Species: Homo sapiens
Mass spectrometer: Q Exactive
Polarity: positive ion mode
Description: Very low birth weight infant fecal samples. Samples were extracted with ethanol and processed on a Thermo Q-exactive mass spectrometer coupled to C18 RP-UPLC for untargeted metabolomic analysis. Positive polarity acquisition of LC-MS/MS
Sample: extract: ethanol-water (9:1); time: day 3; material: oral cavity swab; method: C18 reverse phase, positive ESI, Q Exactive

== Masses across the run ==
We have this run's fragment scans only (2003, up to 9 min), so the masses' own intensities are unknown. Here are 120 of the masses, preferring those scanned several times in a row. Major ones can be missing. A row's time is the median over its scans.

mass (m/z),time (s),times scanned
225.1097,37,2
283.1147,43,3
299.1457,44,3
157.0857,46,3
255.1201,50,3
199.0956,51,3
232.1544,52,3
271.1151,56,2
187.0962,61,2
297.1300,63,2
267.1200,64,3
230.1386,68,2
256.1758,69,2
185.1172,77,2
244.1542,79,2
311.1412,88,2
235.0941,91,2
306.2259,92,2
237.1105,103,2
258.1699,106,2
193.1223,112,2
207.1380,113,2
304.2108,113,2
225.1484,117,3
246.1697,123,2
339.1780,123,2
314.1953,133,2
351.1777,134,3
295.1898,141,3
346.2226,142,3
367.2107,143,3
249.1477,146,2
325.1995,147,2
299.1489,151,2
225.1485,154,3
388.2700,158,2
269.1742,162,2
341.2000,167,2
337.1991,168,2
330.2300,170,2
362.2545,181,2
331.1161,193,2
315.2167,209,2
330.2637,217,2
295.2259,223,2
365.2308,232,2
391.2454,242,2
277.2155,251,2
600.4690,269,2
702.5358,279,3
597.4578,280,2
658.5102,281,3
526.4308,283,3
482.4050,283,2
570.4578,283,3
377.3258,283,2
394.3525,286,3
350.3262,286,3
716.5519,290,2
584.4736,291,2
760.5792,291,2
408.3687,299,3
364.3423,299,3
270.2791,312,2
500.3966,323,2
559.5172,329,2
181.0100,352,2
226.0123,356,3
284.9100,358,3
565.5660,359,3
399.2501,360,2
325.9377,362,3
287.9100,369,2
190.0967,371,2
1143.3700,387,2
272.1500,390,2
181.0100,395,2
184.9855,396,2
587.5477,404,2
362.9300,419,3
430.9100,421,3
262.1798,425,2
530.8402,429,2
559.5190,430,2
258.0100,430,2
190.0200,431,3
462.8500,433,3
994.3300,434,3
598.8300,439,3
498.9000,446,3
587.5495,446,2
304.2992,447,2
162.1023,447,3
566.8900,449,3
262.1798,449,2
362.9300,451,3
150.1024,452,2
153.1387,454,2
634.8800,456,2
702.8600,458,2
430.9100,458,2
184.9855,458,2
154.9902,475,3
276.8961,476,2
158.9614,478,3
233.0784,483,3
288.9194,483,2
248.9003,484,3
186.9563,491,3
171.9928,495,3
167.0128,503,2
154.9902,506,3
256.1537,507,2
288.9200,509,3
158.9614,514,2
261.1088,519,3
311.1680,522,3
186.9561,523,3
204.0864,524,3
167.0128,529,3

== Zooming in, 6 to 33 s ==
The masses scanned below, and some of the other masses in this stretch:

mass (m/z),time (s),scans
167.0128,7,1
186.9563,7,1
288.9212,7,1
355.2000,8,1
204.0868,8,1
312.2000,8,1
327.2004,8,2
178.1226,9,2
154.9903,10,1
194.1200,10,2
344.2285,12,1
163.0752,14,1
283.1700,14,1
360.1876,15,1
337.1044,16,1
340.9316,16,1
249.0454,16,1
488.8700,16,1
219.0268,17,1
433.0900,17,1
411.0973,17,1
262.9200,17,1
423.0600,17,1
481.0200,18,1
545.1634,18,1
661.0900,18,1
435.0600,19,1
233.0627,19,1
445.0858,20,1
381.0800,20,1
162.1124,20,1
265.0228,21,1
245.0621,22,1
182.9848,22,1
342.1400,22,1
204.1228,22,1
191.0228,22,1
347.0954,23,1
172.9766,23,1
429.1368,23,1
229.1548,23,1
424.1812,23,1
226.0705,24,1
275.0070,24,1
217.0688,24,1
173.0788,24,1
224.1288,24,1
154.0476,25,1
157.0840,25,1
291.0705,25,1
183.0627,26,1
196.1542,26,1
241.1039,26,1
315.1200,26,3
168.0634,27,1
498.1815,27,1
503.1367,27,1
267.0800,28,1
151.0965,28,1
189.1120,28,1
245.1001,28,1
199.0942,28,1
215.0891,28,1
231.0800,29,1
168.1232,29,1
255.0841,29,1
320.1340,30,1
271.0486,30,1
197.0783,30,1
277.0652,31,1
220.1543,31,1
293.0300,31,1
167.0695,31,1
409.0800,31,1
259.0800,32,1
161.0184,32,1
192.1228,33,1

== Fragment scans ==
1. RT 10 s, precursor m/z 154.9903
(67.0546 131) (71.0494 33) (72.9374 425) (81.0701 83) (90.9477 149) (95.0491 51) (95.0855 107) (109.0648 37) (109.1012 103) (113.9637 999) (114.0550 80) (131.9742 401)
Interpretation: Reads as inorganic or metal-containing ion.

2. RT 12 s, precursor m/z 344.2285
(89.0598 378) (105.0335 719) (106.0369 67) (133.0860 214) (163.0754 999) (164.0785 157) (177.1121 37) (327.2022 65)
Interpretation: Likely heptaethylene glycol, OCCOCCOCCOCCOCCOCCOCCO (C14H30O8, [M+NH4]+). Likely class: Organooxygen compounds.
Ranked candidates for C14H30O8 [M+NH4]+:
heptaethylene glycol, OCCOCCOCCOCCOCCOCCOCCO (0.89)
something else (0.11)
Peak assignments:
327.2022 = C14H31O8+ loss of NH3
163.0754 = C10H11O2+
133.0860 = C6H13O3+
105.0335 = C7H5O+
89.0598 = C4H9O2+

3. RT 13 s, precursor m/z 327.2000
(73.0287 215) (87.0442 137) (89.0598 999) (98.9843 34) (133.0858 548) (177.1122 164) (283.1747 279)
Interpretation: [M+H]+ of C14H30O8; best candidate, uncertain: heptaethylene glycol, OCCOCCOCCOCCOCCOCCOCCO. Likely class: Organooxygen compounds.
Ranked candidates for C14H30O8 [M+H]+:
heptaethylene glycol, OCCOCCOCCOCCOCCOCCOCCO (0.59)
something else (0.41)
Peak assignments:
283.1747 = C12H27O7+ loss of C2H4O
177.1122 = C8H17O4+
133.0858 = C6H13O3+
89.0598 = C4H9O2+
87.0442 = C4H7O2+
73.0287 = C3H5O2+

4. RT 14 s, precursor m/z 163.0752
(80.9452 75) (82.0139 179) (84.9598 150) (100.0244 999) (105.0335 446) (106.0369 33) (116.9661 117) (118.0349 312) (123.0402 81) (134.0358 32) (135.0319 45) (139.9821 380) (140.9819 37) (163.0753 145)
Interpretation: Best ion formula, uncertain: C10H11O2+. May be an in-source fragment. Some main peaks are unassigned, so the spectrum may be mixed.

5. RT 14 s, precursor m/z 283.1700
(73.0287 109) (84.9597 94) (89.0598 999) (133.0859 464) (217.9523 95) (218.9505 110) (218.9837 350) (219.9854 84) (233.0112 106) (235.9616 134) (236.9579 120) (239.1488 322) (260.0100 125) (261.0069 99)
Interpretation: Small ions: 89.0598 C4H9O2+, 73.0287 C3H5O2+. Formula: undetermined. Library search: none.

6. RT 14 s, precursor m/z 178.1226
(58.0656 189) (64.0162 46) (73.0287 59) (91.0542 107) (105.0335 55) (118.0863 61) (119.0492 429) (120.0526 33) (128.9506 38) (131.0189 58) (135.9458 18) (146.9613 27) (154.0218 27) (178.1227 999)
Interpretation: Likely trimethyl(phenacyl)azanium, C[N+](C)(C)CC(=O)c1ccccc1 (C11H16NO, [M]+).
Ranked candidates for C11H16NO [M]+:
trimethyl(phenacyl)azanium, C[N+](C)(C)CC(=O)c1ccccc1 (0.72)
something else (0.28)
Peak assignments:
178.1227 = precursor
119.0492 = C8H7O+ loss of C3H9N
105.0335 = C7H5O+ benzoyl
91.0542 = C7H7+ loss of C4H9NO
58.0656 = C3H8N+ dimethyliminium

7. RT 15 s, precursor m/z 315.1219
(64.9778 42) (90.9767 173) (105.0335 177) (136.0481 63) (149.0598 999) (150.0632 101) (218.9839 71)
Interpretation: Likely Diethylene glycol dibenzoate, O=C(OCCOCCOC(=O)c1ccccc1)c1ccccc1 (C18H18O5, [M+H]+). This scan alone may not settle the call.
Ranked candidates for C18H18O5 [M+H]+:
Diethylene glycol dibenzoate, O=C(OCCOCCOC(=O)c1ccccc1)c1ccccc1 (0.72)
something else (0.28)
Peak assignments:
149.0598 = C9H9O2+
105.0335 = C7H5O+ benzoyl

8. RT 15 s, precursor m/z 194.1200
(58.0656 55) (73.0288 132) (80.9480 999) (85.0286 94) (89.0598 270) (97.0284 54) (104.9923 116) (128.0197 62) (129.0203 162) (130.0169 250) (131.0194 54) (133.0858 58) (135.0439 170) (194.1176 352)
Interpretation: Composition C11H16NO2+; not identified further. Some main peaks are unassigned, so the spectrum may be mixed.

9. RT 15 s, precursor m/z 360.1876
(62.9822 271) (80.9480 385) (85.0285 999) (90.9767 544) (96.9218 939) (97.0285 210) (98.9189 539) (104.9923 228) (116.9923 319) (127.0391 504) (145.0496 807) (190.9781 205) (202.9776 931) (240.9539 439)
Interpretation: Best ion formula, uncertain: C13H30NO10+. This scan alone may not settle the call. Some main peaks are unassigned, so the spectrum may be mixed.

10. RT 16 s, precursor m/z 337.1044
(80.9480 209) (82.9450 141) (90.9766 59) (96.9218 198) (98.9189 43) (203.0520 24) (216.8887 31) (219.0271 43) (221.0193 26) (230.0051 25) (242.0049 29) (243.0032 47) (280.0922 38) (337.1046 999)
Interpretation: Best ion formula, uncertain: C18H18NaO5+. Another ion of the same compound would help confirm this.

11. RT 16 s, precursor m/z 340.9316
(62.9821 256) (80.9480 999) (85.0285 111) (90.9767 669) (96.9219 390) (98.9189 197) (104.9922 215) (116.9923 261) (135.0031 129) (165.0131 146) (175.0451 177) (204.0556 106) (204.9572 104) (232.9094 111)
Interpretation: Reads as inorganic or metal-containing ion. This scan alone may not settle the call.

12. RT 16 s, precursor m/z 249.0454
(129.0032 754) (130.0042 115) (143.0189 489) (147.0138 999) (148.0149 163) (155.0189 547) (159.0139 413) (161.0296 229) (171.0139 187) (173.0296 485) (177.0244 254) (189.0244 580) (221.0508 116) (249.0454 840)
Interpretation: Mass differences fit CO to 221.0508, C2H4O2 to 189.0244. Formula: undetermined. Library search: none.

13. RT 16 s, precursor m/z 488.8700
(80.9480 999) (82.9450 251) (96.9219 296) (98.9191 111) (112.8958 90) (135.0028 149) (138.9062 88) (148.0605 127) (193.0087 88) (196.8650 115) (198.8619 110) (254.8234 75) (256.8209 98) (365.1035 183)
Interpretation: Reads as inorganic or metal-containing ion.

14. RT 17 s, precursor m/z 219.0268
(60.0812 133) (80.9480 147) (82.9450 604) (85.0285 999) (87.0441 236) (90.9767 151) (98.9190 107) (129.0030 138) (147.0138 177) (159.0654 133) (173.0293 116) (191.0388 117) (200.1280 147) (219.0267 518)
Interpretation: Best ion formula, uncertain: C6H12KO6+. This scan alone may not settle the call.

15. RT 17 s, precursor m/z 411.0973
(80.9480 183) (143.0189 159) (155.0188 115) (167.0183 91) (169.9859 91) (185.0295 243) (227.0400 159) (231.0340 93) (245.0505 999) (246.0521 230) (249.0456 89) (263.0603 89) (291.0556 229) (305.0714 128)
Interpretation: Formula candidates: C16H19N4O7S+, score 0.21. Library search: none.

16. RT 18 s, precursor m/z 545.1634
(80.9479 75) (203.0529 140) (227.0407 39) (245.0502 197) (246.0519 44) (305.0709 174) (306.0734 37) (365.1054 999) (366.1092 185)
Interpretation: Formula candidates: C25H30NaO12+, score 0.23. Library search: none.

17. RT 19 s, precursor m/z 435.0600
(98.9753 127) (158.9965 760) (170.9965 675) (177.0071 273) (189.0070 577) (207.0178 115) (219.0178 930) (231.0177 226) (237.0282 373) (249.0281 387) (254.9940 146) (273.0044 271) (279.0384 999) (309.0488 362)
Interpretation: Reads as metal adduct ion.

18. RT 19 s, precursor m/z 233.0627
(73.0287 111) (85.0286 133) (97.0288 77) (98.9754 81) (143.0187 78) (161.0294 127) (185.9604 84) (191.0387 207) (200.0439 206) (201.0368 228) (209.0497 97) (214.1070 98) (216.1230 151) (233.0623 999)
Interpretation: Mass differences fit CH4O to 201.0368. Small ions: 97.0288 C5H5O2+, 73.0287 C3H5O2+. Formula: undetermined. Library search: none.

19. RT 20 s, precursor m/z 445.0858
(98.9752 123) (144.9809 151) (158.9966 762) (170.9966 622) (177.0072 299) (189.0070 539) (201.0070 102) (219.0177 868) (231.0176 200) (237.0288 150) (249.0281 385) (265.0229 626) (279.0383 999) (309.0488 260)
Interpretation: Mass differences fit C6H12O6 to 265.0229. Formula candidates: C11H27O14P2+, score 0.09. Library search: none.

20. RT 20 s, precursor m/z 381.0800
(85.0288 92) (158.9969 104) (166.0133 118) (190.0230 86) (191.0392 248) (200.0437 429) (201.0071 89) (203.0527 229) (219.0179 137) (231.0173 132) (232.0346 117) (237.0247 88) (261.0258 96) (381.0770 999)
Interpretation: Best ion formula, uncertain: C12H22KO11+. This scan alone may not settle the call.

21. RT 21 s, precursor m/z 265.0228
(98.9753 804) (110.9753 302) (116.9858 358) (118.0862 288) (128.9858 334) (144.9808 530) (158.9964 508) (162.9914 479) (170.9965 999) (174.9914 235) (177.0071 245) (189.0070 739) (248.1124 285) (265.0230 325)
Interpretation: Likely calcium adduct ion: CaC7H13O8+.

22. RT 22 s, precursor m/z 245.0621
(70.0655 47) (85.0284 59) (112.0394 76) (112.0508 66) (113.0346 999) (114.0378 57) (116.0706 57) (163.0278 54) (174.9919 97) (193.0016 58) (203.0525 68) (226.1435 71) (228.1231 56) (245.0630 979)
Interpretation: Best ion formula, uncertain: C8H14NaO7+. This scan alone may not settle the call.

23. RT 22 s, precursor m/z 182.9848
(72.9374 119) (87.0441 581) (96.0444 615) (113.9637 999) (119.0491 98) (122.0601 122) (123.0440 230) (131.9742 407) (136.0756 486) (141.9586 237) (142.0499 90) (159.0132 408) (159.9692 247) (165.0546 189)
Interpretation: Likely iron adduct ion: FeC5H7N2O2+. This scan alone may not settle the call.

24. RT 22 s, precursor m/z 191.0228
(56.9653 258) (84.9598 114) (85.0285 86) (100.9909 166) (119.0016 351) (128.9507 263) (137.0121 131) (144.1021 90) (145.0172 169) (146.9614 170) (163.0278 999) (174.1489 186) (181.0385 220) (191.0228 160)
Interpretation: Likely calcium adduct ion: CaC5H11O5+.

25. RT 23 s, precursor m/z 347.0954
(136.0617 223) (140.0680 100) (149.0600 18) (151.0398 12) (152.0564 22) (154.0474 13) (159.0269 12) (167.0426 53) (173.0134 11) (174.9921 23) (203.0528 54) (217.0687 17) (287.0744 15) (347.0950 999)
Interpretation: Best ion formula, uncertain: C12H20NaO10+. This scan alone may not settle the call.

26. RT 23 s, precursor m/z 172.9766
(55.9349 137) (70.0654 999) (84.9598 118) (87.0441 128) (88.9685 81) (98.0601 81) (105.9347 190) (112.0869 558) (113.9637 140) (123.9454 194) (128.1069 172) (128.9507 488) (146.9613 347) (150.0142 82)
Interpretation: Likely iron adduct ion: FeC4H7NO3+.

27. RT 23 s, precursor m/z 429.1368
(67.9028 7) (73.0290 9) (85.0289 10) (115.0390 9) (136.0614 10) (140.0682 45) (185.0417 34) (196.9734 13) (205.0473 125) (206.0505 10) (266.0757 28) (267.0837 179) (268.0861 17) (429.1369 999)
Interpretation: Tentatively COc1cc(C(O)C(O)CO)cc(OC)c1OC1OC(CO)C(O)C(O)C1O or a related isomer (C17H26O11, [M+Na]+). Likely class: Organooxygen compounds.
Peak assignments:
429.1369 = precursor
267.0837 = C11H16NaO6+
266.0757 = C11H15NaO6+•
205.0473 = C9H10NaO4+
185.0417 = C6H10NaO5+
115.0390 = C5H7O3+
85.0289 = C4H5O2+
73.0290 = C3H5O2+

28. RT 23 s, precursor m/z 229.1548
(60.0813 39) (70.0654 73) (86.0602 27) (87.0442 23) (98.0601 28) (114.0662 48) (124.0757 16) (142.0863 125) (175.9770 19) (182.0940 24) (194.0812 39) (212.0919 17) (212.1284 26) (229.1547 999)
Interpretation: Likely Tmap, CC(C(=O)N1CCCC1C(=O)[O-])[N+](C)(C)C (C11H21N2O3, [M]+).
Ranked candidates for C11H20N2O3 [M]+:
Tmap, CC(C(=O)N1CCCC1C(=O)[O-])[N+](C)(C)C (0.75)
something else (0.25)
Peak assignments:
229.1547 = precursor
212.1284 = C11H18NO3+ loss of NH3
182.0940 = C10H14O3+•
142.0863 = C7H12NO2+ loss of C4H9NO
124.0757 = C7H10NO+
98.0601 = C5H8NO+
87.0442 = C4H7O2+
86.0602 = C4H8NO+
70.0654 = C4H8N+ pyrrolinium (proline/pyrrolidine immonium)
60.0813 = C3H10N+ protonated trimethylamine

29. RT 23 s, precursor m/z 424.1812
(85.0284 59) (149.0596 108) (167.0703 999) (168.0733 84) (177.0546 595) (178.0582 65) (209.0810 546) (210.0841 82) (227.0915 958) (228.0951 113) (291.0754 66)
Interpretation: Appears at about the same time as scan 27, and together they fit one molecule, C17H26O11, as [M+Na]+ there and [M+NH4]+ here. So this ion is probably C17H30NO11+.
Ranked candidates for C17H26O11 [M+NH4]+:
COc1cc(C(O)C(O)CO)cc(OC)c1OC1OC(CO)C(O)C(O)C1O (0.15)
COc1cc(C(O)C(CO)OC2OC(CO)C(O)C(O)C2O)cc(OC)c1O (0.13)
COc1cc(C(OC2OC(CO)C(O)C(O)C2O)C(O)CO)cc(OC)c1O (0.12)
COc1cc(C(O)C(O)COC2OC(CO)C(O)C(O)C2O)cc(OC)c1O (0.03)
something else (0.57)
Peak assignments:
227.0915 = C11H15O5+
209.0810 = C11H13O4+
177.0546 = C10H9O3+
167.0703 = C9H11O3+
149.0596 = C9H9O2+
85.0284 = C4H5O2+

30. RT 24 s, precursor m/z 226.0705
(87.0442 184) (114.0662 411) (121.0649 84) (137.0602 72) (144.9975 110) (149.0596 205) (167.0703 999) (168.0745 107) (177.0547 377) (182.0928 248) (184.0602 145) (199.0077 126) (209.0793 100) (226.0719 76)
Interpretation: Ion C10H12NO5+, likely [M+H]+ of C10H11NO5; structure open. This scan alone may not settle the call.
Peak assignments:
226.0719 = precursor
184.0602 = C8H10NO4+ loss of C2H2O
167.0703 = C9H11O3+ loss of CHNO2
149.0596 = C9H9O2+ loss of CH3NO3
137.0602 = C8H9O2+ loss of C2H3NO3
121.0649 = C8H9O+
87.0442 = C4H7O2+

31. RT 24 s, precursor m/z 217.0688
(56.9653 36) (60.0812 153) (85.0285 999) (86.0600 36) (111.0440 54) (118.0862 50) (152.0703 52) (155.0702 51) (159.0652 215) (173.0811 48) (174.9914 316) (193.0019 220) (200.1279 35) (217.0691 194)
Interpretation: Ion C7H14NaO6+, likely [M+Na]+ of C7H14O6; structure open.
Ranked candidates for C7H14O6 [M+Na]+:
Methyl beta-galactoside, COC1OC(CO)C(O)C(O)C1O (0.08)
Quebrachitol, COC1C(O)C(O)C(O)C(O)C1O (0.05)
3-O-Methyl-Beta-Glucopyranose, COC1C(O)C(O)OC(CO)C1O (0.04)
Methyl alpha-glucofuranoside, COC1OC(C(O)CO)C(O)C1O (0.03)
something else (0.80)
Peak assignments:
217.0691 = precursor
159.0652 = C7H11O4+
111.0440 = C6H7O2+
85.0285 = C4H5O2+

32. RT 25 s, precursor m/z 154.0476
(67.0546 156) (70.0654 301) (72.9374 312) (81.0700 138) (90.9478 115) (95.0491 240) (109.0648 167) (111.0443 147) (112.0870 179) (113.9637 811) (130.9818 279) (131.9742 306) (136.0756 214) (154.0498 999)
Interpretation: Ion C7H8NO3+, likely [M+H]+ of C7H7NO3; structure open.

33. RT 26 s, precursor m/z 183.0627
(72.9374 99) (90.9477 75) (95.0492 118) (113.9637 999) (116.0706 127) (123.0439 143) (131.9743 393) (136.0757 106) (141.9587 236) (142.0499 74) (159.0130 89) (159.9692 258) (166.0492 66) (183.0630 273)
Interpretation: Composition C7H12NaO4+; not identified further. Another ion of the same compound would help confirm this. Some main peaks are unassigned, so the spectrum may be mixed.

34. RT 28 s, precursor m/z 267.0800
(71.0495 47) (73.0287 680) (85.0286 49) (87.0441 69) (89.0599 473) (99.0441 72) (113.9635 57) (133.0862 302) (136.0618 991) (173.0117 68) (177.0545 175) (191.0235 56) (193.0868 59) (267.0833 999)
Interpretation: Small ions: 89.0599 C4H9O2+, 87.0441 C4H7O2+, 73.0287 C3H5O2+. Formula: undetermined. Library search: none.

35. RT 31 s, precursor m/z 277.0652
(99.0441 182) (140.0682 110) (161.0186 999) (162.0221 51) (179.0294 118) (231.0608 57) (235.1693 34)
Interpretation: Formula candidates: C9H13N2O8+, score 0.52. If right, neutral C9H12N2O8, [M+H]+. Under C9H13N2O8+: fragments: 231.0608 C8H11N2O6+, 179.0294 C4H7N2O6+, 161.0186 C4H5N2O5+, 99.0441 C5H7O2+. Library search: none.

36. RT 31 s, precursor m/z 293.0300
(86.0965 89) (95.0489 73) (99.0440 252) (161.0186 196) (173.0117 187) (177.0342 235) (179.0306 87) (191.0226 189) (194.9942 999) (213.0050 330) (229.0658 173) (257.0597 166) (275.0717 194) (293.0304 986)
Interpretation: Small ions: 86.0965 C5H12N+. Formula: undetermined. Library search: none.

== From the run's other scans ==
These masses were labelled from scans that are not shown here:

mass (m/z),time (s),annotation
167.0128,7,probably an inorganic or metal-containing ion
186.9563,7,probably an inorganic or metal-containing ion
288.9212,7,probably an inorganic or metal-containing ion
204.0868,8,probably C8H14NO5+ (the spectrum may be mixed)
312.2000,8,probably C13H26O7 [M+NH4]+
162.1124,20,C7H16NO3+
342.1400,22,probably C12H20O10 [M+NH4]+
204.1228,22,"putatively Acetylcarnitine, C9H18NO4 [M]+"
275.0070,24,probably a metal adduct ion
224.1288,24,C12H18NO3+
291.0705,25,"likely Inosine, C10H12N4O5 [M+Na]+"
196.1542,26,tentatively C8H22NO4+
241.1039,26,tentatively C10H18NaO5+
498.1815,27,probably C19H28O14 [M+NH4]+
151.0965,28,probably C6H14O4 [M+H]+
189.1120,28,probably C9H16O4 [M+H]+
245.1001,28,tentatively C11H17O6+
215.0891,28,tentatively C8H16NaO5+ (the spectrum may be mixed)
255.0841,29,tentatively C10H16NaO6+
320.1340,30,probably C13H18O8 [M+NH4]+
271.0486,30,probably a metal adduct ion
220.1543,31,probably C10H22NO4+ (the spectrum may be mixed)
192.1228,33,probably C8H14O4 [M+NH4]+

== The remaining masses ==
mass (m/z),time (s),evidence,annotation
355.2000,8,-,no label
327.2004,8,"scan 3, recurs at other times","tentatively heptaethylene glycol, C14H30O8 [M+H]+, usually a lab contaminant (perhaps background, or a peak's tail)"
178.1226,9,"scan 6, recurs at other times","likely trimethyl(phenacyl)azanium, C11H16NO [M]+ (perhaps background, or a peak's tail)"
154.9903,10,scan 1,probably an inorganic or metal-containing ion
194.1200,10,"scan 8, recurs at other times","probably C11H16NO2+ (the spectrum may be mixed) (perhaps background, or a peak's tail)"
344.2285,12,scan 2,"likely heptaethylene glycol, C14H30O8 [M+NH4]+, usually a lab contaminant"
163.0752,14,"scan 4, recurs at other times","tentatively C10H11O2+ (the spectrum may be mixed) (perhaps background, or a peak's tail)"
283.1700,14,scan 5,no label
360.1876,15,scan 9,tentatively C13H30NO10+ (the spectrum may be mixed)
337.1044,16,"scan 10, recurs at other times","tentatively C18H18NaO5+ (perhaps background, or a peak's tail)"
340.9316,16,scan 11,probably an inorganic or metal-containing ion
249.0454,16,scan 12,no label
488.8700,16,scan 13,probably an inorganic or metal-containing ion
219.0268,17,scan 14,tentatively C6H12KO6+
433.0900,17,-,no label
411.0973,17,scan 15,no label
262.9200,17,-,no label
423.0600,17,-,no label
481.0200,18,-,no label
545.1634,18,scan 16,no label
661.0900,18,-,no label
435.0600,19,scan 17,probably a metal adduct ion
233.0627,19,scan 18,no label
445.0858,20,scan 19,no label
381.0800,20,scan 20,tentatively C12H22KO11+
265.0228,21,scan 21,probably a calcium adduct ion
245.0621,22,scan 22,tentatively C8H14NaO7+
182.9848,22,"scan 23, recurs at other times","probably an iron adduct ion (perhaps background, or a peak's tail)"
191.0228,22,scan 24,probably a calcium adduct ion
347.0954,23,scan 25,tentatively C12H20NaO10+
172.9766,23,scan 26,probably an iron adduct ion
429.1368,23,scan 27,"tentatively COc1cc(C(O)C(O)CO)cc(OC)c1OC1OC(CO)C(O)C(O)C1O or an isomer, C17H26O11 [M+Na]+"
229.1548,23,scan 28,"likely Tmap, C11H21N2O3 [M]+"
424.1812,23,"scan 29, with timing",probably [M+NH4]+ of the molecule that gives 429.1368 (C17H26O11)
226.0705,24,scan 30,probably C10H11NO5 [M+H]+
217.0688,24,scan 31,probably C7H14O6 [M+Na]+
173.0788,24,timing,probably [M+Na]+ of the molecule that gives 151.0965 (C6H14O4)
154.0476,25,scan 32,probably C7H7NO3 [M+H]+
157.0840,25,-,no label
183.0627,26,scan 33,probably C7H12NaO4+ (the spectrum may be mixed)
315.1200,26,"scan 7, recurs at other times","likely Diethylene glycol dibenzoate, C18H18O5 [M+H]+, usually a lab contaminant (perhaps background, or a peak's tail)"
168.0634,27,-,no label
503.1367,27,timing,probably [M+Na]+ of the molecule that gives 498.1815 (C19H28O14)
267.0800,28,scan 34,no label
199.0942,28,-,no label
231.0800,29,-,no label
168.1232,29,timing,probably [M+NH4]+ of the molecule that gives 151.0965 (C6H14O4)
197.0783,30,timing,probably [M+Na]+ of the molecule that gives 192.1228 (C8H14O4)
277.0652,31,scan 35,no label
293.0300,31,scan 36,no label
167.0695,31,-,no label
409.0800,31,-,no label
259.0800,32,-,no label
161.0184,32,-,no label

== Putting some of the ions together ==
- At 23 s, 2 masses probably come from one molecule, tentatively COc1cc(C(O)C(O)CO)cc(OC)c1OC1OC(CO)C(O)C(O)C1O or an isomer (C17H26O11): 429.1368 [M+Na]+ and 424.1812 [M+NH4]+.
- At 27 s, 2 masses probably come from one molecule, C19H28O14: 498.1815 [M+NH4]+ and 503.1367 [M+Na]+.
- At 28 s, 3 masses probably come from one molecule, C6H14O4: 151.0965 [M+H]+, 173.0788 [M+Na]+ and 168.1232 [M+NH4]+.
- At 33 s, 2 masses probably come from one molecule, C8H14O4: 192.1228 [M+NH4]+ and 197.0783 [M+Na]+.